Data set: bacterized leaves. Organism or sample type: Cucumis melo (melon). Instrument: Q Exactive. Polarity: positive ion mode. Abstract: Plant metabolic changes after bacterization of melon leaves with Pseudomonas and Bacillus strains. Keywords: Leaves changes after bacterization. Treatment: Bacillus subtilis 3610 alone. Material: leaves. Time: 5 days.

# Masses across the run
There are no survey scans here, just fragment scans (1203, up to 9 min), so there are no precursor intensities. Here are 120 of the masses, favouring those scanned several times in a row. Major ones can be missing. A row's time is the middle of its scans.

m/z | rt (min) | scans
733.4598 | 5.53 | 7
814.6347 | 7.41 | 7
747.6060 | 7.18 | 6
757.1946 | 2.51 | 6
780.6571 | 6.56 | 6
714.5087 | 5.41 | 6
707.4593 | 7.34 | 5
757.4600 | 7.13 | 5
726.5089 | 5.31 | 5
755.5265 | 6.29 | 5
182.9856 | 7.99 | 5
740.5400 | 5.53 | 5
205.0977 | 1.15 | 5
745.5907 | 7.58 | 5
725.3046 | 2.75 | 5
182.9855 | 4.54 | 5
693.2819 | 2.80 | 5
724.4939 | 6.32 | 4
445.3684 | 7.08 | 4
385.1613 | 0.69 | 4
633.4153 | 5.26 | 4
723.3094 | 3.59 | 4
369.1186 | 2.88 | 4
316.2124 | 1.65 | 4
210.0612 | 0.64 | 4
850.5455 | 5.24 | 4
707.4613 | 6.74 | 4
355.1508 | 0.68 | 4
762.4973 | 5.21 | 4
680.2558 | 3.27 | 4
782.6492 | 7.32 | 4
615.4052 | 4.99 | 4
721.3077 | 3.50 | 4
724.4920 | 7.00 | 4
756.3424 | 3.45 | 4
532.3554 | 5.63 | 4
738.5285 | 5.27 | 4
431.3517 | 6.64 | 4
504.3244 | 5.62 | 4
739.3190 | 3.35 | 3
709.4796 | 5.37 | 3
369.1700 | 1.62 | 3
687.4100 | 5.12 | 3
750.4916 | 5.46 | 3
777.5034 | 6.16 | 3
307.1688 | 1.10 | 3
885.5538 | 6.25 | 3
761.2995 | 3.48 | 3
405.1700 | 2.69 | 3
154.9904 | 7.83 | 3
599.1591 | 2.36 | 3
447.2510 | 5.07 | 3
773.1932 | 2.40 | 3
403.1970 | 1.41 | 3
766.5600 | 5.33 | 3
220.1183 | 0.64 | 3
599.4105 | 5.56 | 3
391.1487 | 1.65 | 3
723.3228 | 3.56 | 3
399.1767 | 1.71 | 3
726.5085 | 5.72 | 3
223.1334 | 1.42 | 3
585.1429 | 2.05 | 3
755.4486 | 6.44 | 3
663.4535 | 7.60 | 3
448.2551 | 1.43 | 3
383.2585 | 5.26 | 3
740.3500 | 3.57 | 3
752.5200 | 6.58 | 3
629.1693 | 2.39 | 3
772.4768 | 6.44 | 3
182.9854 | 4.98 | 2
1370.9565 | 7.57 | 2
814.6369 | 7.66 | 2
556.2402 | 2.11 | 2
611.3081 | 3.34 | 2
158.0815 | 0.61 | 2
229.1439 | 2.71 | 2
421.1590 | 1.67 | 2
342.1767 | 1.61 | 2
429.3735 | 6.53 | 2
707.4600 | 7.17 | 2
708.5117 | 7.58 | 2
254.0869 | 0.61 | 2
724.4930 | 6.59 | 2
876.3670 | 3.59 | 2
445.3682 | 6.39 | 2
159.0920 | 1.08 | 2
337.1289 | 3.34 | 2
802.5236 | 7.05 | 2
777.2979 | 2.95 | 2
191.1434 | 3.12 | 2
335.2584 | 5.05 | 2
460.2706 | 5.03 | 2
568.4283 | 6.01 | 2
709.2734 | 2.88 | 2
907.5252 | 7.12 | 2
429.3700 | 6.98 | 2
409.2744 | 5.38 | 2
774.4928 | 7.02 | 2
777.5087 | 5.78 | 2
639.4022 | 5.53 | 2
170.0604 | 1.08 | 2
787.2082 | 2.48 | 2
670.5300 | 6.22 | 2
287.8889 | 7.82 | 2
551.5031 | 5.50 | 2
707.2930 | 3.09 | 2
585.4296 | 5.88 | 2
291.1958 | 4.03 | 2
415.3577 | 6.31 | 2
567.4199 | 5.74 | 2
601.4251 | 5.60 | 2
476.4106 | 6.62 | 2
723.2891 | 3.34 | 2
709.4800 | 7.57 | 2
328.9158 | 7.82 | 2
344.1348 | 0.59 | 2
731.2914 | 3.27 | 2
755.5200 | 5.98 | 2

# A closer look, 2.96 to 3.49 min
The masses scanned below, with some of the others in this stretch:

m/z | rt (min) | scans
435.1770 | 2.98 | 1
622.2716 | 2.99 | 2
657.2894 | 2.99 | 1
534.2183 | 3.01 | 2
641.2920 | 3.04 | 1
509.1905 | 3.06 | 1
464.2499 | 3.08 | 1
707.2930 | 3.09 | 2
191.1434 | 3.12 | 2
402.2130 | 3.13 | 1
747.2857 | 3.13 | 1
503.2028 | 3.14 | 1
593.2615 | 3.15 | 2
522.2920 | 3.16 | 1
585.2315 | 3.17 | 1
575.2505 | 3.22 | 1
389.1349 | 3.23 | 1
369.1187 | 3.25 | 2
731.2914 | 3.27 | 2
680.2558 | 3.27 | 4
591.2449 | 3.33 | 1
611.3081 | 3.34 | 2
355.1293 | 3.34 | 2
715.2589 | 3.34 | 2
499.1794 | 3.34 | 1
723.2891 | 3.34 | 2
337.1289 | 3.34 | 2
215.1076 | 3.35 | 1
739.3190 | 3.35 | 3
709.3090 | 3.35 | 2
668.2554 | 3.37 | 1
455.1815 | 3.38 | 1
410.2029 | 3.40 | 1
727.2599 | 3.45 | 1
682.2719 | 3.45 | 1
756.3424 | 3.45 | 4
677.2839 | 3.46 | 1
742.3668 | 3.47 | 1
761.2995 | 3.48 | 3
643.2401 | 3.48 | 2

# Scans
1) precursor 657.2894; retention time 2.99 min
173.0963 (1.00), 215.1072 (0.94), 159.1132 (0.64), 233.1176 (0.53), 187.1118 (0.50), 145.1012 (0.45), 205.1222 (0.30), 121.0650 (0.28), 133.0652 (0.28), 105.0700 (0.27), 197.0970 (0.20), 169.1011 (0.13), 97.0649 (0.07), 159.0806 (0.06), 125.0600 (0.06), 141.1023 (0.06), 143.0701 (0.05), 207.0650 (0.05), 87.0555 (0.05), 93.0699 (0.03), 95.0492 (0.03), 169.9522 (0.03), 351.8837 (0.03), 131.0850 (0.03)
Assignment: Fragments with one fitting formula: 169.1011 C13H13+, 159.1132 C7H15N2O2+, 145.1012 C11H13+, 143.0701 C7H11O3+, 141.1023 C7H13N2O+, 125.0600 C7H9O2+, 121.0650 C8H9O+, 105.0700 C8H9+, 97.0649 C6H9O+.

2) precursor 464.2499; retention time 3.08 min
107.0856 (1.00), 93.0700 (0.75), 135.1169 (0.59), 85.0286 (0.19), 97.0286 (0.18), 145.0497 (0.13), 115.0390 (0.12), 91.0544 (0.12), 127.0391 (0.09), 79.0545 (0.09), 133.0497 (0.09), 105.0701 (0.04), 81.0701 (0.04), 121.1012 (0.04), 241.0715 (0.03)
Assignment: Level 3: C21H34O10 | [M+NH4]+ | CC1(C)C2CC=C(COC3OC(COC4OCC(O)(CO)C4O)C(O)C(O)C3O)C1C2 or isomer Alternative with the same formula: [(1S,5R)-6,6-Dimethylbicyclo[3.1.1]hept-2-en-2-yl]methyl 6-O-alpha-L-arabinopyranosyl-beta-D-glucopyranoside (CC1(C)C2CC=C(COC3OC(COC4OCC(O)C(O)C4O)C(O)C(O)C3O)C1C2).
Peak assignments: 241.0715 C11H13O6+ | 145.0497 C6H9O4+ | 135.1169 C10H15+ | 133.0497 C5H9O4+ | 127.0391 C6H7O3+ | 115.0390 C5H7O3+ | 107.0856 C8H11+ | 105.0701 C8H9+ | 97.0286 C5H5O2+ | 93.0700 C7H9+ | 91.0544 C7H7+ | 85.0286 C4H5O2+ | 79.0545 C6H7+

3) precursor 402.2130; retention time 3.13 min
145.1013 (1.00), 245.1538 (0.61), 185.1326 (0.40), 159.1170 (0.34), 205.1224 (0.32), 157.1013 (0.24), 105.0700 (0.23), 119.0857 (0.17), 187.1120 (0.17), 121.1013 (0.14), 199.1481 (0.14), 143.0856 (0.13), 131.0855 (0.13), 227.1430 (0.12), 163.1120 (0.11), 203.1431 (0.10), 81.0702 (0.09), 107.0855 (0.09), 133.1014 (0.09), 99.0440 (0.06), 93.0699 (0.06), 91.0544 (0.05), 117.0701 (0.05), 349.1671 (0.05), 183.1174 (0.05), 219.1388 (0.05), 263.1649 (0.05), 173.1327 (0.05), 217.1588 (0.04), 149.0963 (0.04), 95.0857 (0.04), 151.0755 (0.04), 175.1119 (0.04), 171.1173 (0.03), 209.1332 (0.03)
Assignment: C19H32NO8+; most likely C19H28O8 as [M+NH4]+. No structure assigned.
Peak assignments: 263.1649 C16H23O3+ | 245.1538 C16H21O2+ | 227.1430 C16H19O+ | 219.1388 C14H19O2+ | 217.1588 C15H21O+ | 205.1224 C13H17O2+ | 203.1431 C14H19O+ | 199.1481 C15H19+ | 187.1120 C13H15O+ | 185.1326 C14H17+ | 183.1174 C14H15+ | 173.1327 C13H17+ | 163.1120 C11H15O+ | 159.1170 C12H15+ | 157.1013 C12H13+ | 149.0963 C10H13O+ | 145.1013 C11H13+ | 143.0856 C11H11+ | 133.1014 C10H13+ | 131.0855 C10H11+ | 121.1013 C9H13+ | 119.0857 C9H11+ | 117.0701 C9H9+ | 107.0855 C8H11+ | 105.0700 C8H9+ | 99.0440 C5H7O2+ | 93.0699 C7H9+ | 91.0544 C7H7+ | 81.0702 C6H9+

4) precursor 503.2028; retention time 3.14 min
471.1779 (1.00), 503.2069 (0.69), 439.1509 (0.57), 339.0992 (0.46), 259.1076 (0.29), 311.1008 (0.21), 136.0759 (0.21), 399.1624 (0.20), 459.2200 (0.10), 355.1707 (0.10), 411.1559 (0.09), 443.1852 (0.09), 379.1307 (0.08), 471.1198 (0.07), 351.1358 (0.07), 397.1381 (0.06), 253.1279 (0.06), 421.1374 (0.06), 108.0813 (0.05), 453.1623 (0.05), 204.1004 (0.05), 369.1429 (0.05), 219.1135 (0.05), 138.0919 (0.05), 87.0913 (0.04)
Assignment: Neutral losses: CH4O to 471.1779. Fragments with one fitting formula: 136.0759 C8H10NO+, 108.0813 C7H10N+.

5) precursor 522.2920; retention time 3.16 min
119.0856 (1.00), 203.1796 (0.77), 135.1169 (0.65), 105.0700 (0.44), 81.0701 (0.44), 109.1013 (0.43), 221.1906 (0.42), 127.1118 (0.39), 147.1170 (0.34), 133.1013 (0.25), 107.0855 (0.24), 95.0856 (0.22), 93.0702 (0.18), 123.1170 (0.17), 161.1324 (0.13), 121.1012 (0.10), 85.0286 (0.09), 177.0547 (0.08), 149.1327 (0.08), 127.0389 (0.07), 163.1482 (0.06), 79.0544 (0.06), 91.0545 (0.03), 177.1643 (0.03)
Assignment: C24H44NO11+; most likely C24H40O11 as [M+NH4]+. No structure assigned.
Peak assignments: 221.1906 C15H25O+ | 203.1796 C15H23+ | 177.0547 C10H9O3+ | 163.1482 C12H19+ | 161.1324 C12H17+ | 149.1327 C11H17+ | 147.1170 C11H15+ | 135.1169 C10H15+ | 133.1013 C10H13+ | 127.1118 C8H15O+ | 127.0389 C6H7O3+ | 123.1170 C9H15+ | 121.1012 C9H13+ | 119.0856 C9H11+ | 109.1013 C8H13+ | 107.0855 C8H11+ | 105.0700 C8H9+ | 95.0856 C7H11+ | 93.0702 C7H9+ | 85.0286 C4H5O2+ | 81.0701 C6H9+ | 79.0544 C6H7+

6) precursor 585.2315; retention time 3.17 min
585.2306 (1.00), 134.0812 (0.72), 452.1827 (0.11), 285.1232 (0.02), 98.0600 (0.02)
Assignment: The ion is C29H38NaO11+. This ion alone may not settle the call.

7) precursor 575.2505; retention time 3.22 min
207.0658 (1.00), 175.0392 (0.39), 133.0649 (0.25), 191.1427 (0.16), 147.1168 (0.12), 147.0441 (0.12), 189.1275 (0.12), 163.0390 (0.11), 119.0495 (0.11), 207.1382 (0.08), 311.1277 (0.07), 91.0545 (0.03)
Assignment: The ion is C30H39O11+.
Peak assignments: 311.1277 C19H19O4+ | 207.1382 C13H19O2+ | 207.0658 C11H11O4+ | 191.1427 C13H19O+ | 189.1275 C13H17O+ | 175.0392 C10H7O3+ | 163.0390 C9H7O3+ | 147.1168 C11H15+ | 147.0441 C9H7O2+ | 133.0649 C9H9O+ | 119.0495 C8H7O+

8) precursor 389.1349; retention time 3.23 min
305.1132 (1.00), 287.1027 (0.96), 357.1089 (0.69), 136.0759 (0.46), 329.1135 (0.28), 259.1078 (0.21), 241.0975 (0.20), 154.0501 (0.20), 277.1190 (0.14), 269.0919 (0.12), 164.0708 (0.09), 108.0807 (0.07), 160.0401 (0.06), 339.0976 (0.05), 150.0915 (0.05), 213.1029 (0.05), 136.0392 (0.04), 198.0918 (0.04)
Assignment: C19H21N2O7+; most likely C19H20N2O7 as [M+H]+. No structure assigned.
Peak assignments: 357.1089 C18H17N2O6+ (loss of CH4O) | 339.0976 C18H15N2O5+ | 329.1135 C17H17N2O5+ (loss of C2H4O2) | 305.1132 C15H17N2O5+ (loss of C4H4O2) | 287.1027 C15H15N2O4+ | 277.1190 C14H17N2O4+ | 269.0919 C15H13N2O3+ | 259.1078 C14H15N2O3+ | 241.0975 C14H13N2O2+ | 213.1029 C13H13N2O+ | 164.0708 C9H10NO2+ | 160.0401 C9H6NO2+ | 154.0501 C7H8NO3+ | 150.0915 C9H12NO+ | 136.0759 C8H10NO+ | 108.0807 C7H10N+

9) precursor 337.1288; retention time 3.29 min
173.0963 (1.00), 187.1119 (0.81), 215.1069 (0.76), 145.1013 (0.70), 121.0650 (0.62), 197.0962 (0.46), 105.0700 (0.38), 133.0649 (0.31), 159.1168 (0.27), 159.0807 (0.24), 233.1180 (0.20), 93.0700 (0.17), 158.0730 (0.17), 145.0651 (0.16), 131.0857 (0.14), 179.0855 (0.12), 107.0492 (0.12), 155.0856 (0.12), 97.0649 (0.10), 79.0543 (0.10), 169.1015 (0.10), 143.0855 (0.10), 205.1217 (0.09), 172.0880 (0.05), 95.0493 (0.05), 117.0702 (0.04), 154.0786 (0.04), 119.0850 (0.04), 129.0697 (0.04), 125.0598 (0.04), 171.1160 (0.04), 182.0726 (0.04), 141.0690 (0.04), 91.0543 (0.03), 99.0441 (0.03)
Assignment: The ion is C17H21O7+.
Peak assignments: 233.1180 C14H17O3+ | 215.1069 C14H15O2+ | 205.1217 C13H17O2+ | 197.0962 C14H13O+ | 187.1119 C13H15O+ | 179.0855 C14H11+ | 173.0963 C12H13O+ | 169.1015 C13H13+ | 159.1168 C12H15+ | 159.0807 C11H11O+ | 158.0730 C11H10O+• | 155.0856 C12H11+ | 145.1013 C11H13+ | 145.0651 C10H9O+ | 143.0855 C11H11+ | 133.0649 C9H9O+ | 131.0857 C10H11+ | 129.0697 C10H9+ | 121.0650 C8H9O+ | 119.0850 C9H11+ | 117.0702 C9H9+ | 107.0492 C7H7O+ | 105.0700 C8H9+ | 97.0649 C6H9O+ | 95.0493 C6H7O+ | 93.0700 C7H9+ | 79.0543 C6H7+

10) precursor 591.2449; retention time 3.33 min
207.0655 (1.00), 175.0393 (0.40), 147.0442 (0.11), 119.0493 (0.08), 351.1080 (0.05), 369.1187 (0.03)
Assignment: The ion is C30H39O12+.
Peak assignments: 351.1080 C17H19O8+ | 207.0655 C11H11O4+ | 175.0393 C10H7O3+ | 147.0442 C9H7O2+ | 119.0493 C8H7O+

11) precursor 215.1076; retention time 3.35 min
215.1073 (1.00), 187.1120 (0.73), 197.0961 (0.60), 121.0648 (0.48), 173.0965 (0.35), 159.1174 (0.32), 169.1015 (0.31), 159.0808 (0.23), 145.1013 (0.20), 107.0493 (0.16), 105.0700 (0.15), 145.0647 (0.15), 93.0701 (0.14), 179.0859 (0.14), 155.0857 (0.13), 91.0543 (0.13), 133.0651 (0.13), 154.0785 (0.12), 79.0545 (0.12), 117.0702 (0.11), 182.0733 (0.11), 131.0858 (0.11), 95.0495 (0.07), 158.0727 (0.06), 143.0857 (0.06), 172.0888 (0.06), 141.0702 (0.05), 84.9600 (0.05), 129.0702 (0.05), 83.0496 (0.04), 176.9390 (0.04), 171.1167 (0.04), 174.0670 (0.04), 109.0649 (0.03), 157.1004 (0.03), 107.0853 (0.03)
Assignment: The ion is C14H15O2+.
Peak assignments: 215.1073 C14H15O2+ precursor | 197.0961 C14H13O+ (loss of H2O) | 187.1120 C13H15O+ (loss of CO) | 182.0733 C13H10O+• | 179.0859 C14H11+ (loss of 2 H2O) | 173.0965 C12H13O+ (loss of C2H2O) | 171.1167 C13H15+ (loss of CO2) | 169.1015 C13H13+ (loss of CH2O2) | 159.1174 C12H15+ (loss of C2O2) | 159.0808 C11H11O+ (loss of C3H4O) | 157.1004 C12H13+ (loss of C2H2O2) | 155.0857 C12H11+ (loss of C2H4O2) | 154.0785 C12H10+• | 145.1013 C11H13+ (loss of C3H2O2) | 145.0647 C10H9O+ (loss of C4H6O) | 143.0857 C11H11+ (loss of C3H4O2) | 141.0702 C11H9+ (loss of C3H6O2) | 133.0651 C9H9O+ (loss of C5H6O) | 131.0858 C10H11+ (loss of C4H4O2) | 129.0702 C10H9+ (loss of C4H6O2) | 121.0648 C8H9O+ (loss of C6H6O) | 117.0702 C9H9+ (loss of C5H6O2) | 109.0649 C7H9O+ | 107.0493 C7H7O+ | 105.0700 C8H9+ | 95.0495 C6H7O+ | 93.0701 C7H9+ | 91.0543 C7H7+ | 83.0496 C5H7O+ | 79.0545 C6H7+

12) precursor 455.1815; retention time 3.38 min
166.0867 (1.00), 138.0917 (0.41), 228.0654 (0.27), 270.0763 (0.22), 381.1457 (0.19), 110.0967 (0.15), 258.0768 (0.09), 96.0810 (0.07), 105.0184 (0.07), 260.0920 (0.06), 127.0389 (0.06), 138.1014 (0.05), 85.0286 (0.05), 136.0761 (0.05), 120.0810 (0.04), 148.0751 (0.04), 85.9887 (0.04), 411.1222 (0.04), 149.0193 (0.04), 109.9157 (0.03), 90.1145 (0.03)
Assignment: C24H27N2O7+; most likely C24H26N2O7 as [M+H]+. No structure assigned. Likely class: Quinolines and derivatives.
Peak assignments: 381.1457 C21H21N2O5+ (loss of C3H6O2) | 270.0763 C15H12NO4+ | 260.0920 C14H14NO4+ | 258.0768 C14H12NO4+ | 228.0654 C13H10NO3+ | 166.0867 C9H12NO2+ | 148.0751 C9H10NO+ | 138.0917 C8H12NO+ | 136.0761 C8H10NO+ | 127.0389 C6H7O3+ | 120.0810 C8H10N+ | 110.0967 C7H12N+ | 105.0184 C3H5O4+ | 96.0810 C6H10N+ | 85.0286 C4H5O2+

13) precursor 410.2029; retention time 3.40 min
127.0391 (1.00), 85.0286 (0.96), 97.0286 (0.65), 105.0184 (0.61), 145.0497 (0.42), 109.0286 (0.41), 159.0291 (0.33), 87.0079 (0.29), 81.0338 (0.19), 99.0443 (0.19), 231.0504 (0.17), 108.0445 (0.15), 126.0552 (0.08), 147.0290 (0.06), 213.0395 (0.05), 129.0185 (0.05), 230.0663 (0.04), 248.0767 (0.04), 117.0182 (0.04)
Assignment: C17H32NO10+; most likely C17H28O10 as [M+NH4]+. No structure assigned.
Possible structures for C17H28O10 [M+NH4]+ (probability): 0.19 CCCCCCCC(=O)OC1OC(COC(=O)CC(=O)O)C(O)C(O)C1O (in silico) | 0.81 none of these
Peak assignments: 248.0767 C9H14NO7+ | 213.0395 C9H9O6+ | 159.0291 C6H7O5+ | 147.0290 C5H7O5+ | 145.0497 C6H9O4+ | 129.0185 C5H5O4+ | 127.0391 C6H7O3+ | 109.0286 C6H5O2+ | 105.0184 C3H5O4+ | 99.0443 C5H7O2+ | 97.0286 C5H5O2+ | 87.0079 C3H3O3+ | 85.0286 C4H5O2+ | 81.0338 C5H5O+

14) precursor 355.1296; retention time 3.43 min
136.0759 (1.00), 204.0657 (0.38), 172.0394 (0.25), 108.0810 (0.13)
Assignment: Precursor ion composition C19H19N2O5+; no structure assigned.
Peak assignments: 204.0657 C11H10NO3+ | 172.0394 C10H6NO2+ | 136.0759 C8H10NO+ | 108.0810 C7H10N+

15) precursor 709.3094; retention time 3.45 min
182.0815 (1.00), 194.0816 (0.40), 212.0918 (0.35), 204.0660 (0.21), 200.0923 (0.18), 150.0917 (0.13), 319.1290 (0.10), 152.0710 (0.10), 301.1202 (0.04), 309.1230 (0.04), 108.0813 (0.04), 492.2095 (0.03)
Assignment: Fragments with one fitting formula: 152.0710 C8H10NO2+, 150.0917 C9H12NO+.

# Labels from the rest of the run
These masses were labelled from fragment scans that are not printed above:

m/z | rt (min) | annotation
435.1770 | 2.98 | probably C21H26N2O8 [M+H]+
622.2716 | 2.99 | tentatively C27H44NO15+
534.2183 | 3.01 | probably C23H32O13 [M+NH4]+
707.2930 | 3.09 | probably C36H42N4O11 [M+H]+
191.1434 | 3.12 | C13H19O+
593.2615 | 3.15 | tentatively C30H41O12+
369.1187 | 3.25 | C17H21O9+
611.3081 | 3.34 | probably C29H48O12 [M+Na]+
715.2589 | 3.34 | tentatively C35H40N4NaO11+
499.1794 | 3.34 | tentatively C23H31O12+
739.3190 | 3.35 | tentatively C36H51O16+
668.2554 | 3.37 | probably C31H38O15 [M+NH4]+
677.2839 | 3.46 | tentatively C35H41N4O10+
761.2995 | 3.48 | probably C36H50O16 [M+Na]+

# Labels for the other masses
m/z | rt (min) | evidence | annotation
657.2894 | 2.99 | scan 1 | unassigned
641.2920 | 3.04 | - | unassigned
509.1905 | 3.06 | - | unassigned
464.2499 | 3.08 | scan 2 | tentatively CC1(C)C2CC=C(COC3OC(COC4OCC(O)(CO)C4O)C(O)C(O)C3O)C1C2 or an isomer, C21H34O10 [M+NH4]+
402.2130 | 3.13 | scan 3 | probably C19H28O8 [M+NH4]+
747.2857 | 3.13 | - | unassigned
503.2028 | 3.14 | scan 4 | unassigned
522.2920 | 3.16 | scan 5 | probably C24H40O11 [M+NH4]+
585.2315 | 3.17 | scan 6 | probably C29H38NaO11+
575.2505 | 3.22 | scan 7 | C30H39O11+
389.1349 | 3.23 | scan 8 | probably C19H20N2O7 [M+H]+
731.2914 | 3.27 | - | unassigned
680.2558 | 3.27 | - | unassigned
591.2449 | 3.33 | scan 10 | C30H39O12+
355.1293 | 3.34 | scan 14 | C19H19N2O5+
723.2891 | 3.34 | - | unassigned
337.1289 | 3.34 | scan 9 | C17H21O7+
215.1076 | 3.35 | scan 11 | C14H15O2+
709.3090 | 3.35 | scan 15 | unassigned
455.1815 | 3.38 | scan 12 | probably C24H26N2O7 [M+H]+
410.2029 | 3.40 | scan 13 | probably C17H28O10 [M+NH4]+
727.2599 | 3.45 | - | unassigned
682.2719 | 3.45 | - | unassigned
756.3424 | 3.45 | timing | probably [M+NH4]+ of the molecule that gives 761.2995 (C36H50O16)
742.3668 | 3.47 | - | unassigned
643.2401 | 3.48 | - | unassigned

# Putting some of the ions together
- At 3.48 min, 2 masses probably come from one molecule, C36H50O16: 761.2995 [M+Na]+ and 756.3424 [M+NH4]+.